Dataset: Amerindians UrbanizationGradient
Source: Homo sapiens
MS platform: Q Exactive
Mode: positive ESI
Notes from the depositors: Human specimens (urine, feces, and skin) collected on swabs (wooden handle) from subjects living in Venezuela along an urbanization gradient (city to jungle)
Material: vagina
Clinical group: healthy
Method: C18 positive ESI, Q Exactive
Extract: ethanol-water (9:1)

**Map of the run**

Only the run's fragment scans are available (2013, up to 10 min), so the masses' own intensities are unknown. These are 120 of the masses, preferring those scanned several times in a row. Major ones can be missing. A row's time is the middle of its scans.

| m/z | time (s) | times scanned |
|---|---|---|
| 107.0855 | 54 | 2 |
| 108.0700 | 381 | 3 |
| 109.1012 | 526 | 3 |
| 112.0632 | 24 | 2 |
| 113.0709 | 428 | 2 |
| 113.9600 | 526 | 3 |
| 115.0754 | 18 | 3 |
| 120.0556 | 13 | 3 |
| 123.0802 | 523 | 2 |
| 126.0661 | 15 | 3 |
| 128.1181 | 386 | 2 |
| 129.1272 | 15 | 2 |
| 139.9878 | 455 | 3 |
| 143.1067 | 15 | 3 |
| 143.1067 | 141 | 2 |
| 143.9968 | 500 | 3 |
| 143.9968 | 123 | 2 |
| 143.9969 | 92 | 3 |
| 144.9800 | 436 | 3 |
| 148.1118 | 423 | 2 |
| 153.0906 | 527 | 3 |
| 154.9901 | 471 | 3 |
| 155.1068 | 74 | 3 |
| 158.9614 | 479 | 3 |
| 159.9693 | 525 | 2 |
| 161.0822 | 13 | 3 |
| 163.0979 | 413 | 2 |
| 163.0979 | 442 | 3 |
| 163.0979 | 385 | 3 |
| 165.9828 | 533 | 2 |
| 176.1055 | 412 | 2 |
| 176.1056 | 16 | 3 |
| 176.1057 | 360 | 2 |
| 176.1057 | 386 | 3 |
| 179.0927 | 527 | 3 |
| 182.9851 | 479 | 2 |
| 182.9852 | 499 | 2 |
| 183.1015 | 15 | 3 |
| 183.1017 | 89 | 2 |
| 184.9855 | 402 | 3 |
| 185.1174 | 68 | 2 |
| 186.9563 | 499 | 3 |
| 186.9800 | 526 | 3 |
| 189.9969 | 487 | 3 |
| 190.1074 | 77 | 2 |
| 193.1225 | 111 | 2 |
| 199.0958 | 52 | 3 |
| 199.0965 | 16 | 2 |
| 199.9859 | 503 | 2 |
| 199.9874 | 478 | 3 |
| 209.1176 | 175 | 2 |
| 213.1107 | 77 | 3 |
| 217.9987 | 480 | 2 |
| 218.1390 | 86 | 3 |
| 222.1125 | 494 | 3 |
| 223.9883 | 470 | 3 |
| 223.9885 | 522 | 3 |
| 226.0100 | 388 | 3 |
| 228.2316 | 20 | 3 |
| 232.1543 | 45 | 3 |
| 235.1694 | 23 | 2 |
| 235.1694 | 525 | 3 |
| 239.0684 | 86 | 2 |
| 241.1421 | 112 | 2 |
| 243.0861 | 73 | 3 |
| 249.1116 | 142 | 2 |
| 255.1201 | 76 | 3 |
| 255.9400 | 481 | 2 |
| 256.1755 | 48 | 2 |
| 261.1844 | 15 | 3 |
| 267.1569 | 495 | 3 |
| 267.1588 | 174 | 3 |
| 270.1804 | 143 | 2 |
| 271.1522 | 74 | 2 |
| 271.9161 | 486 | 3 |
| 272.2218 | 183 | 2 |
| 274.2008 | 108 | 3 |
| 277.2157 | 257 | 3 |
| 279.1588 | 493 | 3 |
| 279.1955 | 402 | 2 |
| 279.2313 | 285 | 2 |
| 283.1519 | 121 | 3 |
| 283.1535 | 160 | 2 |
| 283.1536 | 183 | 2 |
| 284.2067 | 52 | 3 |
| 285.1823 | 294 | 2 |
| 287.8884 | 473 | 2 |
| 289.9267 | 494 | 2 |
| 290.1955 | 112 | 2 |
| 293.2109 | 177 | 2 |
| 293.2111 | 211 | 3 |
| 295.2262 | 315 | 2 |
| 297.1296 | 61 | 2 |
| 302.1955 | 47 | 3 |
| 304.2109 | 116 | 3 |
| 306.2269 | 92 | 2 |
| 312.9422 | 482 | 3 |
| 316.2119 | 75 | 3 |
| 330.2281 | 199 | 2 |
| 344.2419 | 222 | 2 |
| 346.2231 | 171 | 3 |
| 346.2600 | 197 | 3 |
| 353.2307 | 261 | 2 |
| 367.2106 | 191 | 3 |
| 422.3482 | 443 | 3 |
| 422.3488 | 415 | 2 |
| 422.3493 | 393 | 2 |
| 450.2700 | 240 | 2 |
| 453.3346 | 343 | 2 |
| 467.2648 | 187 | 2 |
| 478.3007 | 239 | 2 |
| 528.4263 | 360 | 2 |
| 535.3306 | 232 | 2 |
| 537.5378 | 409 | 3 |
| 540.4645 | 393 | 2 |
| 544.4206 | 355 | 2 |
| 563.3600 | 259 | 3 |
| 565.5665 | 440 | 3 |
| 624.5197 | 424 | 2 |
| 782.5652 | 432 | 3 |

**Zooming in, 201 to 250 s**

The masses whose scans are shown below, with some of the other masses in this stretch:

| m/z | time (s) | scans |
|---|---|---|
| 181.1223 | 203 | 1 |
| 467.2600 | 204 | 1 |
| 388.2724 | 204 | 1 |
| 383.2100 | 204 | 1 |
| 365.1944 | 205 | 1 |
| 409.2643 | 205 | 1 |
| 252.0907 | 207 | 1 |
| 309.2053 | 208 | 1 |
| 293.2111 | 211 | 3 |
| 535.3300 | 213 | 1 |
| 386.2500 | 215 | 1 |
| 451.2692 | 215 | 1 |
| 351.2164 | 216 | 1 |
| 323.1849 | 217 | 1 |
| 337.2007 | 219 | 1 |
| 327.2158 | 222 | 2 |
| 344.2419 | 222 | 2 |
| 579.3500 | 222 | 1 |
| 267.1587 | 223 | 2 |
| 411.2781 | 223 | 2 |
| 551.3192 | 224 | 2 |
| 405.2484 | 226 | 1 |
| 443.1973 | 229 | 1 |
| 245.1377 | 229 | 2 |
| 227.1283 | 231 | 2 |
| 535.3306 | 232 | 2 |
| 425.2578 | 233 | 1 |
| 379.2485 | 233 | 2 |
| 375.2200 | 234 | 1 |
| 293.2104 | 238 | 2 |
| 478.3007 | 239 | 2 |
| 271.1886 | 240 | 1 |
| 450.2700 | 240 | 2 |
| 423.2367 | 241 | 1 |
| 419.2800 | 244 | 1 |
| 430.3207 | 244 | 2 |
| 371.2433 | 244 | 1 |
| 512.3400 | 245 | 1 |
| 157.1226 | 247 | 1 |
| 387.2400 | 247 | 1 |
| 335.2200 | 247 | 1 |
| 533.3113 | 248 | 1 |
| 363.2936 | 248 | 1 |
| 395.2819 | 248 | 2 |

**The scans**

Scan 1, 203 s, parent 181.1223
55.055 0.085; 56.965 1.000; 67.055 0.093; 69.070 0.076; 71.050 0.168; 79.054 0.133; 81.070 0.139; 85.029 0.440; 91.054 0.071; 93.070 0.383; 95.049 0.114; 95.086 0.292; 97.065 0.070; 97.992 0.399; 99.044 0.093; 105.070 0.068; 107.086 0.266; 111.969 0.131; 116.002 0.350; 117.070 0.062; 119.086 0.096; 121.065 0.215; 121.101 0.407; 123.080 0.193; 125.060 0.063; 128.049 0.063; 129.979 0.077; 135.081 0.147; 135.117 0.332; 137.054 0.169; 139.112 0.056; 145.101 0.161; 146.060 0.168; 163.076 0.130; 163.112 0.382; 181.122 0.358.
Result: Ion C11H17O2+, likely [M+H]+ of C11H16O2; structure open.
Peak assignments: 55.055 = C4H7+ (C7H10O2 lost) | 67.055 = C5H7+ (C6H10O2 lost) | 69.070 = C5H9+ (C6H8O2 lost) | 71.050 = C4H7O+ (C7H10O lost) | 79.054 = C6H7+ (C5H10O2 lost) | 81.070 = C6H9+ (C5H8O2 lost) | 85.029 = C4H5O2+ (C7H12 lost) | 91.054 = C7H7+ (C4H10O2 lost) | 93.070 = C7H9+ (C4H8O2 lost) | 95.049 = C6H7O+ (C5H10O lost) | 95.086 = C7H11+ (C4H6O2 lost) | 97.065 = C6H9O+ (C5H8O lost) | 99.044 = C5H7O2+ (C6H10 lost) | 105.070 = C8H9+ (C3H8O2 lost) | 107.086 = C8H11+ (C3H6O2 lost) | 117.070 = C9H9+ | 119.086 = C9H11+ (C2H6O2 lost) | 121.065 = C8H9O+ (C3H8O lost) | 125.060 = C7H9O2+ (C4H8 lost) | 135.081 = C9H11O+ (C2H6O lost) | 135.117 = C10H15+ (CH2O2 lost) | 139.112 = C9H15O+ (C2H2O lost) | 145.101 = C11H13+ (2 H2O lost) | 163.112 = C11H15O+ (H2O lost) | 181.122 = precursor

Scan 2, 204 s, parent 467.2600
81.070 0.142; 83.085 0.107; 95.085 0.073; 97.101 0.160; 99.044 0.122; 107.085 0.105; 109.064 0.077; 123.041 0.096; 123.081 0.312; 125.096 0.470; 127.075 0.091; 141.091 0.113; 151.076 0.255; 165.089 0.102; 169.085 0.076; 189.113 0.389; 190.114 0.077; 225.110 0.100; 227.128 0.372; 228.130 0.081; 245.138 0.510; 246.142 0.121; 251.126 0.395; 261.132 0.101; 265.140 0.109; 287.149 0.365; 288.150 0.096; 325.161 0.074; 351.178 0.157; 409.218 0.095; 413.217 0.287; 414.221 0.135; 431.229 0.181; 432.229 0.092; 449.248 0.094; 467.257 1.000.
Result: By mass alone: 141.091 C8H13O2+, 107.085 C8H11+, 97.101 C7H13+, 95.085 C7H11+, 83.085 C6H11+, 81.070 C6H9+. Ranked ion formulas (unconfirmed): C23H40NaO8+ 0.22.

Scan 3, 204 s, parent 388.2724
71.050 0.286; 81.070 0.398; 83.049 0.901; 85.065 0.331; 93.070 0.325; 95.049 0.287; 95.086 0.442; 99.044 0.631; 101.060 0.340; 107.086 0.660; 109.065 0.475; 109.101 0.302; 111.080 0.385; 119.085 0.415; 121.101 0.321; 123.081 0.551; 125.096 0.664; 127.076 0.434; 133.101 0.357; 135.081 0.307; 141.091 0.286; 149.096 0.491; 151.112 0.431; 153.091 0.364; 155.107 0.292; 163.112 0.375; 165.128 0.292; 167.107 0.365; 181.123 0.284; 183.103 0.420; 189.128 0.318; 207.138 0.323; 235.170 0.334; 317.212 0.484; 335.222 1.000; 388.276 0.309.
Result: Tentative composition C20H38NO6+.
Peak assignments: 71.050 = C4H7O+ | 81.070 = C6H9+ | 83.049 = C5H7O+ | 85.065 = C5H9O+ | 93.070 = C7H9+ | 95.049 = C6H7O+ | 95.086 = C7H11+ | 99.044 = C5H7O2+ | 101.060 = C5H9O2+ | 107.086 = C8H11+ | 109.065 = C7H9O+ | 109.101 = C8H13+ | 111.080 = C7H11O+ | 119.085 = C9H11+ | 127.076 = C7H11O2+ | 135.081 = C9H11O+ | 141.091 = C8H13O2+ | 149.096 = C10H13O+ | 151.112 = C10H15O+ | 153.091 = C9H13O2+ | 155.107 = C9H15O2+ | 163.112 = C11H15O+ | 165.128 = C11H17O+ | 167.107 = C10H15O2+ | 181.123 = C11H17O2+ | 183.103 = C10H15O3+ | 189.128 = C13H17O+ | 207.138 = C13H19O2+ | 317.212 = C20H29O3+ | 335.222 = C20H31O4+ (2 H2O + NH3 lost)

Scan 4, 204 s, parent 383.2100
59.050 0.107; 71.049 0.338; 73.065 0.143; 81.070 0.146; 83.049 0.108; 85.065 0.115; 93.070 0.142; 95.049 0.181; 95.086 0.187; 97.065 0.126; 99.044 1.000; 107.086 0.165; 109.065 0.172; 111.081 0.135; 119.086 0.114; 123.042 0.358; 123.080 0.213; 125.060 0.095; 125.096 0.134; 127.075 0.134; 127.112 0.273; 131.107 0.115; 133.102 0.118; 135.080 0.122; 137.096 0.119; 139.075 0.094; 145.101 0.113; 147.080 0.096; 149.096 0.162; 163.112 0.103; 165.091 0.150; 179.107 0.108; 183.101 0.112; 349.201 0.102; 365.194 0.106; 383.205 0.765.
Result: By mass alone: 163.112 C11H15O+, 145.101 C11H13+, 119.086 C9H11+, 107.086 C8H11+, 95.086 C7H11+, 93.070 C7H9+, 83.049 C5H7O+, 81.070 C6H9+, 73.065 C4H9O+, 71.049 C4H7O+, 59.050 C3H7O+.

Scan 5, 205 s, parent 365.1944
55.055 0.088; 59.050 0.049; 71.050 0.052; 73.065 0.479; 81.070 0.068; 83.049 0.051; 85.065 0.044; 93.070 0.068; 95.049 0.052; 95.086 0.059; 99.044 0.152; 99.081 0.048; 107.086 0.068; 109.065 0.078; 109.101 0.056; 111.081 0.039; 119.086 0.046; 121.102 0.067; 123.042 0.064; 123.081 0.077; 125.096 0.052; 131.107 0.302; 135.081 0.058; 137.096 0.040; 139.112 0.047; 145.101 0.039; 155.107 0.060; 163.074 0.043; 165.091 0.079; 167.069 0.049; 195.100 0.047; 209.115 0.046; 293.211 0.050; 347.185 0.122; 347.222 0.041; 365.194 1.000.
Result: Tentative composition C20H29O6+. This scan alone may not settle the call.
Peak assignments: 55.055 = C4H7+ | 59.050 = C3H7O+ | 71.050 = C4H7O+ | 73.065 = C4H9O+ | 81.070 = C6H9+ | 83.049 = C5H7O+ | 85.065 = C5H9O+ | 93.070 = C7H9+ | 95.049 = C6H7O+ | 95.086 = C7H11+ | 99.044 = C5H7O2+ | 99.081 = C6H11O+ | 107.086 = C8H11+ | 109.065 = C7H9O+ | 109.101 = C8H13+ | 111.081 = C7H11O+ | 119.086 = C9H11+ | 131.107 = C7H15O2+ | 135.081 = C9H11O+ | 137.096 = C9H13O+ | 139.112 = C9H15O+ | 145.101 = C11H13+ | 155.107 = C9H15O2+ | 165.091 = C10H13O2+ | 293.211 = C18H29O3+ (C2O3 lost) | 347.185 = C20H27O5+ (H2O lost) | 365.194 = precursor

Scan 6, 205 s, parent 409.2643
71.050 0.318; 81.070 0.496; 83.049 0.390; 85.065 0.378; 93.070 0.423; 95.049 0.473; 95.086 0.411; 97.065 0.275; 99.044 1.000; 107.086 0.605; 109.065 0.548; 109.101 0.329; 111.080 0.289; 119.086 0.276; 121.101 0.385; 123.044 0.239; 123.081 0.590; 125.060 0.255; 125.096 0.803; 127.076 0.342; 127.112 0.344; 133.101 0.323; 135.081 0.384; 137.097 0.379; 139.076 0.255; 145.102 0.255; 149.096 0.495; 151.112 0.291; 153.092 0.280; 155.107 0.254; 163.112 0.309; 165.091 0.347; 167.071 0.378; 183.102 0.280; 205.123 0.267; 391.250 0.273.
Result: By mass alone: 151.112 C10H15O+, 145.102 C11H13+, 137.097 C9H13O+, 127.076 C7H11O2+, 119.086 C9H11+, 109.101 C8H13+, 109.065 C7H9O+, 107.086 C8H11+, 95.086 C7H11+, 93.070 C7H9+, 81.070 C6H9+, 71.050 C4H7O+. Ranked ion formulas (unconfirmed): C20H41O6S+ 0.19.

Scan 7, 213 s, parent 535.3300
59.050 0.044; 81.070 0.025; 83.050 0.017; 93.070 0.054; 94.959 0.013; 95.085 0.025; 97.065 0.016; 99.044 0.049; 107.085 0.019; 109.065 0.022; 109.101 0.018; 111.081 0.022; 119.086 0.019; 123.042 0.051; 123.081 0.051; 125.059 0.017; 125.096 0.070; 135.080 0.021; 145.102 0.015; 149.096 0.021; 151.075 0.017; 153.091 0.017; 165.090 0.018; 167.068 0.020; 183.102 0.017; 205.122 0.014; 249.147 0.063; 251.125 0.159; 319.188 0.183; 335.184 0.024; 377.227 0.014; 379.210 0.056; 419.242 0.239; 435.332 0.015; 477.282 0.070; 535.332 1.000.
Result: Tentative composition C26H48NO10+. What was isolated is the M+1 isotope of that ion.

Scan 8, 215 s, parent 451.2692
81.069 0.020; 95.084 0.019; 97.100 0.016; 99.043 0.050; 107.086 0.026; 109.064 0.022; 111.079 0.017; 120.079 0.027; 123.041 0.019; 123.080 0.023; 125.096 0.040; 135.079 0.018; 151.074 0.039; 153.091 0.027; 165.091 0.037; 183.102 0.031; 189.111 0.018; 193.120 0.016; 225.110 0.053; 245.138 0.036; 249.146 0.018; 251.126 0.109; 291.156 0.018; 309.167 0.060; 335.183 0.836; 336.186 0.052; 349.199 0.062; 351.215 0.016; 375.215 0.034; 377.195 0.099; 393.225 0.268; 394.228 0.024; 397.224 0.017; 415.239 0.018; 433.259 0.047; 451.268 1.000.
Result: Tentative composition C25H39O7+. This scan alone may not settle the call.

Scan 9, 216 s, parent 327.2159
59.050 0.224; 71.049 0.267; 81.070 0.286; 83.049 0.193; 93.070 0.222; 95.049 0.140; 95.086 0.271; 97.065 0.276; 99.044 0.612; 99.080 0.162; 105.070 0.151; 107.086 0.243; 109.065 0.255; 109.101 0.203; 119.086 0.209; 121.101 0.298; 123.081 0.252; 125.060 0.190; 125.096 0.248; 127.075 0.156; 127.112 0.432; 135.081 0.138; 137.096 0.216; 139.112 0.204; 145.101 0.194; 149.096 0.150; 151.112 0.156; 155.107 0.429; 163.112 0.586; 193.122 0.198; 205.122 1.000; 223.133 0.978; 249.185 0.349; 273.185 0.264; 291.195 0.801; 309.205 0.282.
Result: Composition C18H31O5+; not identified further.
Peak assignments: 59.050 = C3H7O+ | 71.049 = C4H7O+ | 81.070 = C6H9+ | 83.049 = C5H7O+ | 93.070 = C7H9+ | 95.049 = C6H7O+ | 95.086 = C7H11+ | 97.065 = C6H9O+ | 99.044 = C5H7O2+ | 99.080 = C6H11O+ | 105.070 = C8H9+ | 107.086 = C8H11+ | 109.065 = C7H9O+ | 109.101 = C8H13+ | 119.086 = C9H11+ | 125.060 = C7H9O2+ | 127.075 = C7H11O2+ | 127.112 = C8H15O+ | 135.081 = C9H11O+ (C9H20O4 lost) | 137.096 = C9H13O+ (C9H18O4 lost) | 139.112 = C9H15O+ (C9H16O4 lost) | 145.101 = C11H13+ | 149.096 = C10H13O+ (C8H18O4 lost) | 151.112 = C10H15O+ (C8H16O4 lost) | 155.107 = C9H15O2+ (C9H16O3 lost) | 163.112 = C11H15O+ (C7H16O4 lost) | 193.122 = C12H17O2+ (C6H14O3 lost) | 223.133 = C13H19O3+ (C5H12O2 lost) | 249.185 = C16H25O2+ (C2H6O3 lost) | 273.185 = C18H25O2+ (3 H2O lost) | 291.195 = C18H27O3+ (2 H2O lost) | 309.205 = C18H29O4+ (H2O lost)

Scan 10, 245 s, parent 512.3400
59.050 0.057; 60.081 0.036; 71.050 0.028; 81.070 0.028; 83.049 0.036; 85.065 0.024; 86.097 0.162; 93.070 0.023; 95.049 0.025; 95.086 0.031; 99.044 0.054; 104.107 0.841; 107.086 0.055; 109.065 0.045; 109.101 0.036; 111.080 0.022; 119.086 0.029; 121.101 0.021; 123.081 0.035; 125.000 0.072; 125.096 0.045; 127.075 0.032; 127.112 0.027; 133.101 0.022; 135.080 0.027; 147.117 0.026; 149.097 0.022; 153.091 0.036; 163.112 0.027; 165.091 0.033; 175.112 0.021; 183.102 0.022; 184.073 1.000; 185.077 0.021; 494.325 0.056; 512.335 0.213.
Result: By mass alone: 107.086 C8H11+, 104.107 C5H14NO+, 86.097 C5H12N+, 59.050 C3H7O+. Ranked ion formulas (unconfirmed): C31H46NO5+ 0.16.

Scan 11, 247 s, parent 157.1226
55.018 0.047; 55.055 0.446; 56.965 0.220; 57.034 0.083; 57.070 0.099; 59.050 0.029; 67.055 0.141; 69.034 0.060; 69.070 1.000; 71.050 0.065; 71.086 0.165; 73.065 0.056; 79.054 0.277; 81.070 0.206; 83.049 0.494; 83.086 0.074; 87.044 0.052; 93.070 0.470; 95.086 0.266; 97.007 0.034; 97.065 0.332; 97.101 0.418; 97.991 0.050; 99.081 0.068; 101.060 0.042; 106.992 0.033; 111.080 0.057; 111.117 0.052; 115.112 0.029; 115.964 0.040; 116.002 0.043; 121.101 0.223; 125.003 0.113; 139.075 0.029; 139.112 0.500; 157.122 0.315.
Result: Tentatively Delta-nonalactone, CCCCC1CCCC(=O)O1 or a related isomer (C9H16O2, [M+H]+). Likely class: Lactones.
Peak assignments: 55.018 = C3H3O+ (C6H14O lost) | 55.055 = C4H7+ (C5H10O2 lost) | 57.034 = C3H5O+ (C6H12O lost) | 57.070 = C4H9+ (C5H8O2 lost) | 67.055 = C5H7+ (C4H10O2 lost) | 69.034 = C4H5O+ (C5H12O lost) | 69.070 = C5H9+ (C4H8O2 lost) | 71.050 = C4H7O+ (C5H10O lost) | 71.086 = C5H11+ (C4H6O2 lost) | 73.065 = C4H9O+ (C5H8O lost) | 79.054 = C6H7+ | 81.070 = C6H9+ (C3H8O2 lost) | 83.049 = C5H7O+ (C4H10O lost) | 83.086 = C6H11+ (C3H6O2 lost) | 87.044 = C4H7O2+ (C5H10 lost) | 93.070 = C7H9+ | 95.086 = C7H11+ (C2H6O2 lost) | 97.065 = C6H9O+ (C3H8O lost) | 97.101 = C7H13+ (C2H4O2 lost) | 99.081 = C6H11O+ (C3H6O lost) | 101.060 = C5H9O2+ (C4H8 lost) | 111.080 = C7H11O+ (C2H6O lost) | 111.117 = C8H15+ (CH2O2 lost) | 139.112 = C9H15O+ (H2O lost) | 157.122 = precursor
Structure candidates for C9H16O2 [M+H]+, most likely first: Delta-nonalactone, CCCCC1CCCC(=O)O1 (28%) | -Nonanolactone, CCCCCC1CCC(=O)O1 (14%) | 3-Methyl-4-octanolide, CCCCC1OC(=O)CC1C (5%) | 4-Hydroxynonenal, CCCCCC(O)C=CC=O (3%) | none of these (50%)

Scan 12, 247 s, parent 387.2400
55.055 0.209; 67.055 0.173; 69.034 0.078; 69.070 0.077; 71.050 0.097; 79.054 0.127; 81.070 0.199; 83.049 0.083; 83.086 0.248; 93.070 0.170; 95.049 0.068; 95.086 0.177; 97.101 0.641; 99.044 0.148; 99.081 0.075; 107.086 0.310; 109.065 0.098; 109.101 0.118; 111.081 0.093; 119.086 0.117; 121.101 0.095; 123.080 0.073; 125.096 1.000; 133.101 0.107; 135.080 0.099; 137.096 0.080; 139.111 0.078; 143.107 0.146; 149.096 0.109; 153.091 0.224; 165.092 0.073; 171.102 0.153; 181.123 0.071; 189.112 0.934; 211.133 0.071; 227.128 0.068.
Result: Tentative composition C20H35O7+.
Peak assignments: 55.055 = C4H7+ | 67.055 = C5H7+ | 69.034 = C4H5O+ | 69.070 = C5H9+ | 71.050 = C4H7O+ | 79.054 = C6H7+ | 81.070 = C6H9+ | 83.049 = C5H7O+ | 83.086 = C6H11+ | 93.070 = C7H9+ | 95.049 = C6H7O+ | 95.086 = C7H11+ | 97.101 = C7H13+ | 99.044 = C5H7O2+ | 99.081 = C6H11O+ | 107.086 = C8H11+ | 109.065 = C7H9O+ | 109.101 = C8H13+ | 111.081 = C7H11O+ | 119.086 = C9H11+ | 135.080 = C9H11O+ | 137.096 = C9H13O+ | 139.111 = C9H15O+ | 143.107 = C8H15O2+ | 149.096 = C10H13O+ | 153.091 = C9H13O2+ | 165.092 = C10H13O2+ | 171.102 = C9H15O3+ | 181.123 = C11H17O2+ | 189.112 = C9H17O4+ (C11H18O3 lost) | 211.133 = C12H19O3+ (C8H16O4 lost) | 227.128 = C12H19O4+ (C8H16O3 lost)

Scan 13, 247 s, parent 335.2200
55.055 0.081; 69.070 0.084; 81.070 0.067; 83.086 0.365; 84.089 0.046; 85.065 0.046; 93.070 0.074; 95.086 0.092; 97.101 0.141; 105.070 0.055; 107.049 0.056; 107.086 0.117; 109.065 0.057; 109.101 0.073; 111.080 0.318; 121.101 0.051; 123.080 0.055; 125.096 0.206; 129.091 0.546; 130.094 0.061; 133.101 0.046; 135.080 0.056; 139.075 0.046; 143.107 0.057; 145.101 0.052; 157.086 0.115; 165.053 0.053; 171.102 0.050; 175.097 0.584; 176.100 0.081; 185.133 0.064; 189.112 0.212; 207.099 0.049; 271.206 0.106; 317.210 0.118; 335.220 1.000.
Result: Losses from the precursor: H2O to 317.210, CH2O2 + H2O to 271.206. Ranked ion formulas (unconfirmed): C20H31O4+ 0.79. If C20H31O4+: fragment formulas: 317.210 C20H29O3+, 271.206 C19H27O+, 189.112 C9H17O4+, 185.133 C14H17+, 175.097 C8H15O4+, 171.102 C9H15O3+, 157.086 C8H13O3+, 145.101 C11H13+, 143.107 C8H15O2+, 139.075 C8H11O2+, 135.080 C9H11O+, 129.091 C7H13O2+, 111.080 C7H11O+, 109.101 C8H13+, 109.065 C7H9O+, 107.086 C8H11+, 107.049 C7H7O+, 105.070 C8H9+, 97.101 C7H13+, 95.086 C7H11+, 93.070 C7H9+, 85.065 C5H9O+, 83.086 C6H11+, 81.070 C6H9+, 69.070 C5H9+, 55.055 C4H7+.

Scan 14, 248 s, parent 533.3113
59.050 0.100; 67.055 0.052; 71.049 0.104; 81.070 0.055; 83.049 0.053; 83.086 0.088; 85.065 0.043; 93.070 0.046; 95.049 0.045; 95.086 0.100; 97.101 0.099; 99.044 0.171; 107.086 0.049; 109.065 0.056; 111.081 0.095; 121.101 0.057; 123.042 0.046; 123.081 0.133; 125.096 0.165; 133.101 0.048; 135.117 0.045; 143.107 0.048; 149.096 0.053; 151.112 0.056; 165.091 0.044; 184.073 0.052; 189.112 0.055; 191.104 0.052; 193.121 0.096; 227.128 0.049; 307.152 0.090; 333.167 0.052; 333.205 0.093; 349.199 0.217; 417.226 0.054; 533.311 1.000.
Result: Ion C30H45O8+, likely [M+H-2H2O]+ of C30H48O10; structure open. Likely class: Steroids and steroid derivatives. This scan alone may not settle the call.
Peak assignments: 59.050 = C3H7O+ | 67.055 = C5H7+ | 71.049 = C4H7O+ | 81.070 = C6H9+ | 83.049 = C5H7O+ | 83.086 = C6H11+ | 85.065 = C5H9O+ | 93.070 = C7H9+ | 95.049 = C6H7O+ | 95.086 = C7H11+ | 97.101 = C7H13+ | 99.044 = C5H7O2+ | 107.086 = C8H11+ | 109.065 = C7H9O+ | 111.081 = C7H11O+ | 135.117 = C10H15+ | 143.107 = C8H15O2+ | 149.096 = C10H13O+ | 151.112 = C10H15O+ | 165.091 = C10H13O2+ | 189.112 = C9H17O4+ | 227.128 = C12H19O4+ | 333.205 = C20H29O4+ | 417.226 = C24H33O6+ (C6H12O2 lost) | 533.311 = precursor

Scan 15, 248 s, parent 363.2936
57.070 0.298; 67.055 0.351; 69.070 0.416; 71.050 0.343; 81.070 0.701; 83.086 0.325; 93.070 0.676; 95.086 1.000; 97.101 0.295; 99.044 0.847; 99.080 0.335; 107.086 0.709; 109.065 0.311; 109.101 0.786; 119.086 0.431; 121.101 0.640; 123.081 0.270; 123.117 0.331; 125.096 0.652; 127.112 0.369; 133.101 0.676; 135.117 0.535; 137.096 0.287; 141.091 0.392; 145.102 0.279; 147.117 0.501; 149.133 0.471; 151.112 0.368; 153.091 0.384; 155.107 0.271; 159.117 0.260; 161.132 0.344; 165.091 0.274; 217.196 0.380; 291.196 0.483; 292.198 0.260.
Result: By mass alone: 161.132 C12H17+, 159.117 C12H15+, 151.112 C10H15O+, 149.133 C11H17+, 147.117 C11H15+, 145.102 C11H13+, 135.117 C10H15+, 123.117 C9H15+, 119.086 C9H11+, 109.101 C8H13+, 107.086 C8H11+, 97.101 C7H13+, 95.086 C7H11+, 93.070 C7H9+, 83.086 C6H11+, 81.070 C6H9+, 71.050 C4H7O+, 69.070 C5H9+, 67.055 C5H7+, 57.070 C4H9+.

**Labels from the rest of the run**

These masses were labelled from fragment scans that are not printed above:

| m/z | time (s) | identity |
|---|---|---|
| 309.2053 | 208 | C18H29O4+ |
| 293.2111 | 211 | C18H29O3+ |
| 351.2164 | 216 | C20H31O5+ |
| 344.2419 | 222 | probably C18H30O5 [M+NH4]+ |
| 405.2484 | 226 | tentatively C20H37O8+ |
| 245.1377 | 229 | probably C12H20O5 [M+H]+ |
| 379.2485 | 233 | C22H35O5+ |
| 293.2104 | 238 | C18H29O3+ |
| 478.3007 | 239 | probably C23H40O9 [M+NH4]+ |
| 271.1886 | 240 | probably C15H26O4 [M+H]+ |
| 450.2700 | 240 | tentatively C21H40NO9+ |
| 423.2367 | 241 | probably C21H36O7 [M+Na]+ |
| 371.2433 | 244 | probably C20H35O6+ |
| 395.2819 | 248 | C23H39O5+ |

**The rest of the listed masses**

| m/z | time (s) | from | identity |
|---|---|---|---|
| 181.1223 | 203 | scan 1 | probably C11H16O2 [M+H]+ |
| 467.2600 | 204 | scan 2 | not assigned |
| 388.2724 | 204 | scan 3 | tentatively C20H38NO6+ |
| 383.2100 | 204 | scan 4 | not assigned |
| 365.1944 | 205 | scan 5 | tentatively C20H29O6+ |
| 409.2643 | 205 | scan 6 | not assigned |
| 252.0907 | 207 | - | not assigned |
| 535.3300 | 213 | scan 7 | perhaps an isotope peak of C26H48NO10+ |
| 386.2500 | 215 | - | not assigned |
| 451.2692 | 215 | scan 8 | tentatively C25H39O7+ |
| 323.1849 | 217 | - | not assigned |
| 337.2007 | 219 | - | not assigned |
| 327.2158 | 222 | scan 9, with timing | probably [M+H]+ of the molecule that gives 344.2419 (C18H30O5) |
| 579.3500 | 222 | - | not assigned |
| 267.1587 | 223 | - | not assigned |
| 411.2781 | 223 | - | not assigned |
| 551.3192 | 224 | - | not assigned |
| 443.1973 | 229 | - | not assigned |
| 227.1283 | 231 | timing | probably [M+H-H2O]+ of the molecule that gives 245.1377 (C12H20O5) |
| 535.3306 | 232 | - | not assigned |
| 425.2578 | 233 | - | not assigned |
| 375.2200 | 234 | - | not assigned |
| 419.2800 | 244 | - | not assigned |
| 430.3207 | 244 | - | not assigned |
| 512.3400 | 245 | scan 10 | not assigned |
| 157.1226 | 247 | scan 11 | tentatively Delta-nonalactone or an isomer, C9H16O2 [M+H]+ |
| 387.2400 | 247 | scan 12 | tentatively C20H35O7+ |
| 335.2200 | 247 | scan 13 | not assigned |
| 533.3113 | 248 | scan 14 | probably C30H48O10 [M+H-2H2O]+ |
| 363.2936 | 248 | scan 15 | not assigned |

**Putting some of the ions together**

- At 222 s, 2 masses probably come from one molecule, C18H30O5: 344.2419 [M+NH4]+ and 327.2158 [M+H]+.
- At 229 s, 2 masses probably come from one molecule, C12H20O5: 245.1377 [M+H]+ and 227.1283 [M+H-H2O]+.